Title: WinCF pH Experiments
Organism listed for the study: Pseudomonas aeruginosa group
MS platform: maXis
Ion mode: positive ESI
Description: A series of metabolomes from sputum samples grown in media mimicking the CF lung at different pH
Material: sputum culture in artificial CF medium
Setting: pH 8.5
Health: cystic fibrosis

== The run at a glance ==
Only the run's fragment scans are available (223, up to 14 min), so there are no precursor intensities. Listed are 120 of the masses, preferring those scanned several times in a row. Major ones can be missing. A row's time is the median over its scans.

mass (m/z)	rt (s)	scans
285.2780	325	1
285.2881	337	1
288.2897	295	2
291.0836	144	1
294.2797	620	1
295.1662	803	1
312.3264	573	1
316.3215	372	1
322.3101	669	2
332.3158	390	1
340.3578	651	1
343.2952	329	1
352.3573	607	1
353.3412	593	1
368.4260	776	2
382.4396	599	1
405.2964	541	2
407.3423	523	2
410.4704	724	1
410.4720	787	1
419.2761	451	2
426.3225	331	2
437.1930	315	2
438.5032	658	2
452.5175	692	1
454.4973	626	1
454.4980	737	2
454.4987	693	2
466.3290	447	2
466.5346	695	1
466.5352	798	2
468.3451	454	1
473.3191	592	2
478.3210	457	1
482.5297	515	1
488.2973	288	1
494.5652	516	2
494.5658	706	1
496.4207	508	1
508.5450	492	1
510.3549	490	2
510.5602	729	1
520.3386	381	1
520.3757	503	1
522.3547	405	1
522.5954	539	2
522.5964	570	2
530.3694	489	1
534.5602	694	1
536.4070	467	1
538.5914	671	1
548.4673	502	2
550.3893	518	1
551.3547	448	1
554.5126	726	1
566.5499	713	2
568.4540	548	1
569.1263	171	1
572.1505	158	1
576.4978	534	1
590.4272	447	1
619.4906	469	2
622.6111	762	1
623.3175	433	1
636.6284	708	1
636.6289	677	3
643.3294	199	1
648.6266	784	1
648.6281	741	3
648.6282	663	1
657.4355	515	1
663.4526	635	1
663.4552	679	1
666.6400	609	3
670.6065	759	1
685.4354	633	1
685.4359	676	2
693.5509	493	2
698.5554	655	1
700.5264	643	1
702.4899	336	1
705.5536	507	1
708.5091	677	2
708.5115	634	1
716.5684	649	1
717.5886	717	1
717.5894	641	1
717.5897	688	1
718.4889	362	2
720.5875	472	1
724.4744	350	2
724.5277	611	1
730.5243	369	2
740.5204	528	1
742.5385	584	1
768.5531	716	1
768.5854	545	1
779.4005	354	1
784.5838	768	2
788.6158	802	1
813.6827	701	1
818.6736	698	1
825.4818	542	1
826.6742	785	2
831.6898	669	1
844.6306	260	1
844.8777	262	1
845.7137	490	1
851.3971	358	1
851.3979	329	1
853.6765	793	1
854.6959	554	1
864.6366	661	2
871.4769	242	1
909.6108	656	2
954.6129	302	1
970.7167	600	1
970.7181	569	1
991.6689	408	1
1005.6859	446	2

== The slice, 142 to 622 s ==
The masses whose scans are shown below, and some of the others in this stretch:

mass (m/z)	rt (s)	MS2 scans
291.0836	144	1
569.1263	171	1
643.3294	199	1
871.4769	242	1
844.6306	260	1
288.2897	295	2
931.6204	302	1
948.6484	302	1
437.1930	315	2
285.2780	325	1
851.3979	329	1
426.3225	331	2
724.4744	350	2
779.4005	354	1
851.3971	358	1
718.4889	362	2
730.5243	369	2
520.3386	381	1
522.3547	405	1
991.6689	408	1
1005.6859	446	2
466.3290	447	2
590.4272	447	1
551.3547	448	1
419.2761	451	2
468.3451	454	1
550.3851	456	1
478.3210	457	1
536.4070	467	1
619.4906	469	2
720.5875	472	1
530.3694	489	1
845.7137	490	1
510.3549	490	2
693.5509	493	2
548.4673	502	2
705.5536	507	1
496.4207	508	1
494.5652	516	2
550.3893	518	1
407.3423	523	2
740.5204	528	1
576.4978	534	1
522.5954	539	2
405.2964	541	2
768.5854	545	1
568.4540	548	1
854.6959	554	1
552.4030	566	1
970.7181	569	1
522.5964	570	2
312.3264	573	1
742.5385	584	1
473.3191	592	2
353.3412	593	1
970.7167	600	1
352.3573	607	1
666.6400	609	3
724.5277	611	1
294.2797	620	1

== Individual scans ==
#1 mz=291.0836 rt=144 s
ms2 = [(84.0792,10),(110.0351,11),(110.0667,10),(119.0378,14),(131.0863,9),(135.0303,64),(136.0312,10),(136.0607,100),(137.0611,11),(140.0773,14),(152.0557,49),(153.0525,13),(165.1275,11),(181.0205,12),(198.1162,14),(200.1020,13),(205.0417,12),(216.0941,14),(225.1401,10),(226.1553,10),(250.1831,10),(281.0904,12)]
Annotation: Low-mass fragments fit 131.0863 C10H11+.

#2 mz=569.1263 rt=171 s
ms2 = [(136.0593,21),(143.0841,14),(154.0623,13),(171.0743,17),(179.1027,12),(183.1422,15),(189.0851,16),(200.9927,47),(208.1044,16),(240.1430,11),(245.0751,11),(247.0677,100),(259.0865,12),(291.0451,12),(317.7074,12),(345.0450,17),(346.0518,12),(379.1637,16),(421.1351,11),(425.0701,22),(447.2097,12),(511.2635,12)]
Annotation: Ion formula probably C20H27N4NaO12P+. Confidence 0.57.
Peak formulas, by exact mass:
171.0743 C5H12N2NaO3+
179.1027 C6H15N2O4+
189.0851 C5H14N2NaO4+
208.1044 C8H15N3NaO2+
240.1430 C9H22NO6+
Structure candidates for C20H27N4O12P [M+Na]+, most likely first:
Cc1cn(C2CC(O)C(COP(=O)(O)OC3CC(n4cc(C)c(=O)[nH]c4=O)OC3CO)O2)c(=O)[nH]c1=O, p=0.13
Cc1cn(C2CC(O)C(COP(=O)(O)OCC3OC(n4cc(C)c(=O)[nH]c4=O)CC3O)O2)c(=O)[nH]c1=O, p=0.10
O=c1ccn(C2CC(COP(=O)(O)OC3C(CO)CC(n4ccc(=O)[nH]c4=O)C3O)C(O)C2O)c(=O)[nH]1, p=0.06
not listed, p=0.71

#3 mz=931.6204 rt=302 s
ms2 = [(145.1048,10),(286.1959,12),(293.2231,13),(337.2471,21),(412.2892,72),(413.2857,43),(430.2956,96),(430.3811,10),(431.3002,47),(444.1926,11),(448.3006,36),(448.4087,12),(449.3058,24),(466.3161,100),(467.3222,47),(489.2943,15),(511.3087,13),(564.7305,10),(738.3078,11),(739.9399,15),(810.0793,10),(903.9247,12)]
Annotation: Ion formula probably C52H87N2O12+. Confidence 0.58.
Peak formulas, by exact mass:
293.2231 C17H29N2O2+
337.2471 C19H33N2O3+
412.2892 C19H42NO8+
430.2956 C26H40NO4+
430.3811 C29H50O2+•
448.3006 C33H38N+
448.4087 C33H52+•
449.3058 C30H41O3+
466.3161 C26H44NO6+
489.2943 C27H41N2O6+

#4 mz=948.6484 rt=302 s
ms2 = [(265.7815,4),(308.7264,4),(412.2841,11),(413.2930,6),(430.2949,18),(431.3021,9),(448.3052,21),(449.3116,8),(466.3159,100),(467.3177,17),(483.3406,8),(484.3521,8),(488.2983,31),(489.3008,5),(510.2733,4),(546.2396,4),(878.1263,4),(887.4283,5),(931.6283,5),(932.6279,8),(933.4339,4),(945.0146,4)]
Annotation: The ion is C52H90N3O12+. Another ion of the same compound would help confirm this. Confidence 0.96.
Peak formulas, by exact mass:
412.2841 C26H38NO3+
413.2930 C29H37N2+
430.2949 C26H40NO4+
448.3052 C26H42NO5+
449.3116 C23H45O8+
466.3159 C26H44NO6+
483.3406 C26H47N2O6+
484.3521 C29H46N3O3+
931.6283 C52H87N2O12+

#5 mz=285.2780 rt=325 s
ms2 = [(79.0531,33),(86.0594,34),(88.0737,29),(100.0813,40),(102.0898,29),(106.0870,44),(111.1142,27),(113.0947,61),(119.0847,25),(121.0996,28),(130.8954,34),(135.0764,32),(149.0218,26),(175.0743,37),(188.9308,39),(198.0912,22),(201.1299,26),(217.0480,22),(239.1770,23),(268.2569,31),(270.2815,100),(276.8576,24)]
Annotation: Unassigned.

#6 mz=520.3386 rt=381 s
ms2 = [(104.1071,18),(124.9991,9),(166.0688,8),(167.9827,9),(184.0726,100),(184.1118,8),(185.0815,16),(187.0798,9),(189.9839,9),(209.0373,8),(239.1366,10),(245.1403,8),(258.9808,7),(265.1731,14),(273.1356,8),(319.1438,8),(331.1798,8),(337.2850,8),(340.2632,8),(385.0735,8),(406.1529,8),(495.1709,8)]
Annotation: LPC 18:2, C26H50NO7P, [M+H]+; lysophosphatidylcholine by its class-specific fragments.
Peak formulas, by exact mass:
104.1071 C5H14NO+
124.9991 C2H6O4P+
184.1118 C13H14N+
185.0815 C9H13O4+
337.2850 C18H42O3P+
340.2632 C23H34NO+

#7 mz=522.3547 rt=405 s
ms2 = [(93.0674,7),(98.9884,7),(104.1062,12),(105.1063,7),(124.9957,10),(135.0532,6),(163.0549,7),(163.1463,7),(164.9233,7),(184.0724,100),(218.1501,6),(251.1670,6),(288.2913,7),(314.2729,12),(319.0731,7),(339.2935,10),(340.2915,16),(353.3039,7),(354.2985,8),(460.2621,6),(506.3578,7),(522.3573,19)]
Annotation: Fragments are those of a lysophosphatidylcholine. Mass fits LPC 18:1, C26H52NO7P, as [M+H]+. The chain is known only by its carbons and double bonds.
Peak formulas, by exact mass:
104.1062 C5H14NO+
163.0549 C13H7+
339.2935 C24H37N+•
353.3039 C22H41O3+
354.2985 C21H40NO3+
522.3573 C26H53NO7P+ precursor

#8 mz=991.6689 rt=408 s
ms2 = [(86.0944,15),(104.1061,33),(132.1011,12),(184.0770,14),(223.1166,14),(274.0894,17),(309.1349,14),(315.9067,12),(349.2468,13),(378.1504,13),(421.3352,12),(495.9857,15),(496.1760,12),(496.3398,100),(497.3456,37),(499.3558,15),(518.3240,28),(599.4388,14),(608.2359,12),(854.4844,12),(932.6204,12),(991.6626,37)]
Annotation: Likely the lipid LPC 16:0 (C24H50NO7P, [2M+H]+). Another ion of the same compound would help confirm this. Confidence 0.71.
Peak formulas, by exact mass:
104.1061 C5H14NO+
132.1011 C6H14NO2+
223.1166 C9H19O6+
349.2468 C20H33N2O3+
991.6626 C48H101N2O14P2+ precursor

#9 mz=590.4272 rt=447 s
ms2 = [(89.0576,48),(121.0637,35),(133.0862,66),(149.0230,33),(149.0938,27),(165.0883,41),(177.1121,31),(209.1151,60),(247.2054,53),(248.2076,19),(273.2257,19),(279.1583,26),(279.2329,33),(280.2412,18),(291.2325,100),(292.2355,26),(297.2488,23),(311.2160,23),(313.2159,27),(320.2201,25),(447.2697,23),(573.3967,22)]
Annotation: The ion is C31H60NO9+. Confidence 0.91. Likely class: Phenol ethers.
Peak formulas, by exact mass:
121.0637 C8H9O+
149.0230 C8H5O3+
247.2054 C17H27O+
279.1583 C16H23O4+
279.2329 C18H31O2+
291.2325 C19H31O2+
313.2159 C21H29O2+
320.2201 C19H30NO3+
573.3967 C31H57O9+

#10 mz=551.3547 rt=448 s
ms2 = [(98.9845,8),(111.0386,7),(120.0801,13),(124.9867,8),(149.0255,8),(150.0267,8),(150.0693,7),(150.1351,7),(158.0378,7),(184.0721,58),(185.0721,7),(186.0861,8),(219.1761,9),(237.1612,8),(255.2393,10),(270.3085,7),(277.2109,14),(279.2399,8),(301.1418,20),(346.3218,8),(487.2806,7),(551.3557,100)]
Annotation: Low-mass fragments fit 120.0801 C8H10N+. Possible markers: 120.0801 (phenylalanine immonium).

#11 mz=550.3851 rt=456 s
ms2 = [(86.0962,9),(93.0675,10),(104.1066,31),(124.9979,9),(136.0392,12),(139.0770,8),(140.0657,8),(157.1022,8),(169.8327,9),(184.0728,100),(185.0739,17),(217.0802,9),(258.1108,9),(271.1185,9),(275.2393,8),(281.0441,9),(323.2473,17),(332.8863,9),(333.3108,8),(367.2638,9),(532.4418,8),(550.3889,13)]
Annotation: lysophosphatidylcholine; LPC 20:1; C28H56NO7P; [M+H]+.
Peak formulas, by exact mass:
86.0962 C5H12N+
104.1066 C5H14NO+
136.0392 C7H6NO2+
550.3889 C28H57NO7P+ precursor

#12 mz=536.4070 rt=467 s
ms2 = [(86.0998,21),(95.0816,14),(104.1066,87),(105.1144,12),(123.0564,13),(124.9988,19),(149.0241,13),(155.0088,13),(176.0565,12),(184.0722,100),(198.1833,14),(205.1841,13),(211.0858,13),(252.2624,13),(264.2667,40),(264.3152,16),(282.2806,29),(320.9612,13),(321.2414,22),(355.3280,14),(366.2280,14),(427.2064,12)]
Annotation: Ion formula probably C28H59NO6P+. Confidence 0.78.
Peak formulas, by exact mass:
104.1066 C5H14NO+
124.9988 C2H6O4P+
149.0241 C8H5O3+
264.2667 C18H34N+
282.2806 C18H36NO+

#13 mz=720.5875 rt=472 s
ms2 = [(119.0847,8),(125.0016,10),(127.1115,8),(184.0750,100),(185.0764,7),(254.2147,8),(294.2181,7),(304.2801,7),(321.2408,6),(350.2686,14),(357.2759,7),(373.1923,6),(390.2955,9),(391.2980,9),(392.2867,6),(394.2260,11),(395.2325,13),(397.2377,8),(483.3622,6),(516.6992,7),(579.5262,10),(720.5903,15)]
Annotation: Ion C40H83NO7P+, likely [M+H]+ of C40H82NO7P; structure open. Confidence 0.89. Likely class: Glycerophospholipids.
Peak formulas, by exact mass:
119.0847 C9H11+
127.1115 C8H15O+
294.2181 C14H33NO3P+
321.2408 C20H33O3+
350.2686 C21H36NO3+
395.2325 C22H36O4P+
720.5903 C40H83NO7P+ precursor

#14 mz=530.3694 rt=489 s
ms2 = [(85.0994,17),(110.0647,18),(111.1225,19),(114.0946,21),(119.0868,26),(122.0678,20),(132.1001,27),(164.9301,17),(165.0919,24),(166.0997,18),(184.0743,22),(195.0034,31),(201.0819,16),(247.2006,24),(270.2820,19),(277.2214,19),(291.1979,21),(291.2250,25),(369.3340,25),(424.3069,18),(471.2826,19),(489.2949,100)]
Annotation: Low-mass fragments fit 165.0919 C10H13O2+.

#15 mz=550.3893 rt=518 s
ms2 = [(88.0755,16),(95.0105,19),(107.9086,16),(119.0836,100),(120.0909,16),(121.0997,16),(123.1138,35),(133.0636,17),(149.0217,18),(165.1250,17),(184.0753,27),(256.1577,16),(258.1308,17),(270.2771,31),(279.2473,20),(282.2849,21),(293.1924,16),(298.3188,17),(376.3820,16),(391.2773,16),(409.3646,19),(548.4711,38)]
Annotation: Low-mass fragments fit 88.0755 C4H10NO+.

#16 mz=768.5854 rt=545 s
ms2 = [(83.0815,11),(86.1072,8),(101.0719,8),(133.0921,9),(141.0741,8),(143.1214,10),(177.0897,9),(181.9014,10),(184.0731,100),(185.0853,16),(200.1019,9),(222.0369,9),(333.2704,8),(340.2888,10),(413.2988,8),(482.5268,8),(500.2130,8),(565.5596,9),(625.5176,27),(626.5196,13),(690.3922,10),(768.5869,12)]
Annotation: Ion formula probably C44H83NO7P+. This scan alone may not settle the call. Confidence 0.50.
Peak formulas, by exact mass:
177.0897 C11H13O2+
482.5268 C32H68NO+
768.5869 C44H83NO7P+ precursor

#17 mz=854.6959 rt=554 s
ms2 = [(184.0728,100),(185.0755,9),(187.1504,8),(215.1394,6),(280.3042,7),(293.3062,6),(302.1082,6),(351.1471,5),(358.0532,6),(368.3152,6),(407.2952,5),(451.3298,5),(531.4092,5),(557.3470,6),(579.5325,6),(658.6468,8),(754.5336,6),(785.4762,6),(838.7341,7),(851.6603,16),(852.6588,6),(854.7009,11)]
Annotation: [M+H]+ of PC O-42:3, C50H96NO7P (rule-based lipid annotation).
Peak formulas, by exact mass:
368.3152 C22H42NO3+
407.2952 C28H39O2+
579.5325 C37H71O4+
658.6468 C44H84NO2+
854.7009 C50H97NO7P+ precursor

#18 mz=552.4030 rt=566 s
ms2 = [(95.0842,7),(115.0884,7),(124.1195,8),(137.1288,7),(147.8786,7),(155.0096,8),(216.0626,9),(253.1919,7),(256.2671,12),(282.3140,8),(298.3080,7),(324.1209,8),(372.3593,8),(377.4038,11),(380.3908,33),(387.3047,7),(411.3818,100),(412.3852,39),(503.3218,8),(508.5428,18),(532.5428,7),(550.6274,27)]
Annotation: The ion is C28H59NO7P+. Confidence 0.94. Likely class: Glycerophospholipids.
Peak formulas, by exact mass:
155.0096 C3H8O5P+
216.0626 C5H15NO6P+
253.1919 C12H30O3P+
282.3140 C19H40N+
380.3908 C25H50NO+
411.3818 C26H51O3+

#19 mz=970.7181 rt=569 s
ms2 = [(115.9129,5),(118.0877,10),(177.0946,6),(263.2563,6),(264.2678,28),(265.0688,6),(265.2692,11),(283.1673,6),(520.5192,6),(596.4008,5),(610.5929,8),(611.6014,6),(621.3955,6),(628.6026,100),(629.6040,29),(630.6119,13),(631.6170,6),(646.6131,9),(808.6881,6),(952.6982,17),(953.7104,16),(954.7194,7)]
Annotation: Ion C54H100NO13+, likely [M+H]+ of C54H99NO13; structure open. Confidence 0.91. Likely class: Sphingolipids.
Peak formulas, by exact mass:
264.2678 C18H34N+
265.0688 C13H13O6+
283.1673 C19H23O2+
596.4008 C29H58NO11+
610.5929 C42H76NO+
628.6026 C42H78NO2+
646.6131 C42H80NO3+
808.6881 C45H94NO10+
953.7104 C54H99NO12+•

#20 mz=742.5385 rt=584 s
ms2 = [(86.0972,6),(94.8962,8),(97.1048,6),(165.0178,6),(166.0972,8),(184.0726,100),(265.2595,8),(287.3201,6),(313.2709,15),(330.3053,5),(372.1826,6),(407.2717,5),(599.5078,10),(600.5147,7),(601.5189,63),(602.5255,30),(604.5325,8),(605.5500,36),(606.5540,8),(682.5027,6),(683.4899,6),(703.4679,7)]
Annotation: The ion is C41H77NO8P+. Confidence 0.99. Likely class: Glycerophospholipids.
Peak formulas, by exact mass:
86.0972 C5H12N+
165.0178 C8H5O4+
372.1826 C21H26NO5+
600.5147 C35H71NO4P+
601.5189 C39H69O4+
602.5255 C35H73NO4P+
605.5500 C39H73O4+

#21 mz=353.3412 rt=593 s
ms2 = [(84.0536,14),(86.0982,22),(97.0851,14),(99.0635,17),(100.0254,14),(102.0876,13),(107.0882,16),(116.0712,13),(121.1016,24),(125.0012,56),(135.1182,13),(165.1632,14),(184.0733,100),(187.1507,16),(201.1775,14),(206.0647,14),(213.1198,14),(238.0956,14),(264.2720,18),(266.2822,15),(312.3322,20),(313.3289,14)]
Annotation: Low-mass fragments fit 165.1632 C12H21+, 121.1016 C9H13+, 116.0712 C5H10NO2+.

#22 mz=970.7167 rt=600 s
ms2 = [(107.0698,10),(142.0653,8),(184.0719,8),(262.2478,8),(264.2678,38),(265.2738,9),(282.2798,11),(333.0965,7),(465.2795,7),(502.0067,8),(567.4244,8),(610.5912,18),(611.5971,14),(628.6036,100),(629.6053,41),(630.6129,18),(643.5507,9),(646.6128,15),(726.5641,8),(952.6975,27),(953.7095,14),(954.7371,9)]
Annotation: Tentatively the lipid Hex2Cer 42:3;O2 (C54H99NO13, [M+H]+). Confidence 0.58.
Peak formulas, by exact mass:
107.0698 C4H11O3+
142.0653 C10H8N+
264.2678 C18H34N+
282.2798 C18H36NO+
333.0965 C17H17O7+
465.2795 C33H37O2+
567.4244 C33H59O7+
610.5912 C42H76NO+
611.5971 C39H79O4+
628.6036 C42H78NO2+
643.5507 C38H75O7+
646.6128 C42H80NO3+
953.7095 C54H99NO12+•

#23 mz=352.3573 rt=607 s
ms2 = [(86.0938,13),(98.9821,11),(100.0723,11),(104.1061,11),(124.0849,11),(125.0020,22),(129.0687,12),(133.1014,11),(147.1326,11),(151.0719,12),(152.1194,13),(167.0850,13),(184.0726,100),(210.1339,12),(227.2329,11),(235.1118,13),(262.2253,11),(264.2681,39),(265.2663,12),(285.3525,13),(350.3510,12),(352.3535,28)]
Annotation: Low-mass fragments fit 133.1014 C10H13+, 104.1061 C5H14NO+.

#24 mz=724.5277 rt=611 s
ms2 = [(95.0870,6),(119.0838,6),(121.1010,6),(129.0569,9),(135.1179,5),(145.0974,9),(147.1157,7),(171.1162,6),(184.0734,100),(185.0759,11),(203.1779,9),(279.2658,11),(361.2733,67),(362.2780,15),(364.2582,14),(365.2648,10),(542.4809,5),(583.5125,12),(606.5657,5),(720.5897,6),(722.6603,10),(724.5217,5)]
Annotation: The ion is C41H75NO7P+. Confidence 1.00. Likely class: Glycerophospholipids.
Peak formulas, by exact mass:
121.1010 C9H13+
147.1157 C11H15+
171.1162 C13H15+
203.1779 C15H23+
361.2733 C23H37O3+
364.2582 C22H36O4+•
724.5217 C41H75NO7P+ precursor

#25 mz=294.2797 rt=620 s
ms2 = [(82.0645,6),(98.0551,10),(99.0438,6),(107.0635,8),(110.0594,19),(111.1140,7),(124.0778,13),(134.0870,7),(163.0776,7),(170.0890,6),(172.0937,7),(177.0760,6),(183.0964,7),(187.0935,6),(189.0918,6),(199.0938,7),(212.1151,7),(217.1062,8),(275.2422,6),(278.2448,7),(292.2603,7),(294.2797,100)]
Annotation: Low-mass fragments fit 82.0645 C5H8N+.

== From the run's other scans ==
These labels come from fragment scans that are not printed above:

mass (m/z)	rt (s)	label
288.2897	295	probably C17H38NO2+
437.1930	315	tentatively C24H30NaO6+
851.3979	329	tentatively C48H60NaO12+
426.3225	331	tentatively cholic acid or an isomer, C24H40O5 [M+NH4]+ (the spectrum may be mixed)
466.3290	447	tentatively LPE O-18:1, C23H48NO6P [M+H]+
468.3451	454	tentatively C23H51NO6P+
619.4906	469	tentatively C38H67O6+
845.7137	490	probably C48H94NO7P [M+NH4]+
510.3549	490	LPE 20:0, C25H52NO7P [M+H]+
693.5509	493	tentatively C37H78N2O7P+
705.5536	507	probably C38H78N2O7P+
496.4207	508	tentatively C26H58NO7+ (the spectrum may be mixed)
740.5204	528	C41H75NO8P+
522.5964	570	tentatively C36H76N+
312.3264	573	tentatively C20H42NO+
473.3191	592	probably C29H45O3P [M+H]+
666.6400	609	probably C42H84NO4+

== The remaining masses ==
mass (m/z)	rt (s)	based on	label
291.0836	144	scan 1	unassigned
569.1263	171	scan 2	tentatively C20H27N4NaO12P+
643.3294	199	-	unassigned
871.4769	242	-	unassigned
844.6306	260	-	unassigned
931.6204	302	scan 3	tentatively C52H87N2O12+
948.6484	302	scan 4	probably C52H90N3O12+
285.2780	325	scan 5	unassigned
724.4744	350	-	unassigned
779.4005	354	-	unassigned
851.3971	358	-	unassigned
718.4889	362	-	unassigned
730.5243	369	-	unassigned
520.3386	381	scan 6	LPC 18:2, C26H50NO7P [M+H]+
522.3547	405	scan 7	LPC 18:1, C26H52NO7P [M+H]+
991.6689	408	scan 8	likely LPC 16:0, C24H50NO7P [2M+H]+
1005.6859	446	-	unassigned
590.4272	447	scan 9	C31H60NO9+
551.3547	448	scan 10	unassigned
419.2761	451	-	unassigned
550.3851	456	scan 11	LPC 20:1, C28H56NO7P [M+H]+
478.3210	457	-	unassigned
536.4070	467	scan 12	tentatively C28H59NO6P+
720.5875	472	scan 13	probably C40H82NO7P [M+H]+
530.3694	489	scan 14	unassigned
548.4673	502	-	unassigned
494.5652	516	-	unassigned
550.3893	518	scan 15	unassigned
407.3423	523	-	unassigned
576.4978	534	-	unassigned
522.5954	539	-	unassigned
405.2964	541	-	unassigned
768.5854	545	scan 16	tentatively C44H83NO7P+
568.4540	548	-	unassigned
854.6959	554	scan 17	PC O-42:3, C50H96NO7P [M+H]+
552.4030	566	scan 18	C28H59NO7P+
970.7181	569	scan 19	probably C54H99NO13 [M+H]+
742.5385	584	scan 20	C41H77NO8P+
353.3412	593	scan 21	unassigned
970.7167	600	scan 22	tentatively Hex2Cer 42:3;O2, C54H99NO13 [M+H]+
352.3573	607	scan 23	unassigned
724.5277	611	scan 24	C41H75NO7P+
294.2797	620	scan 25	unassigned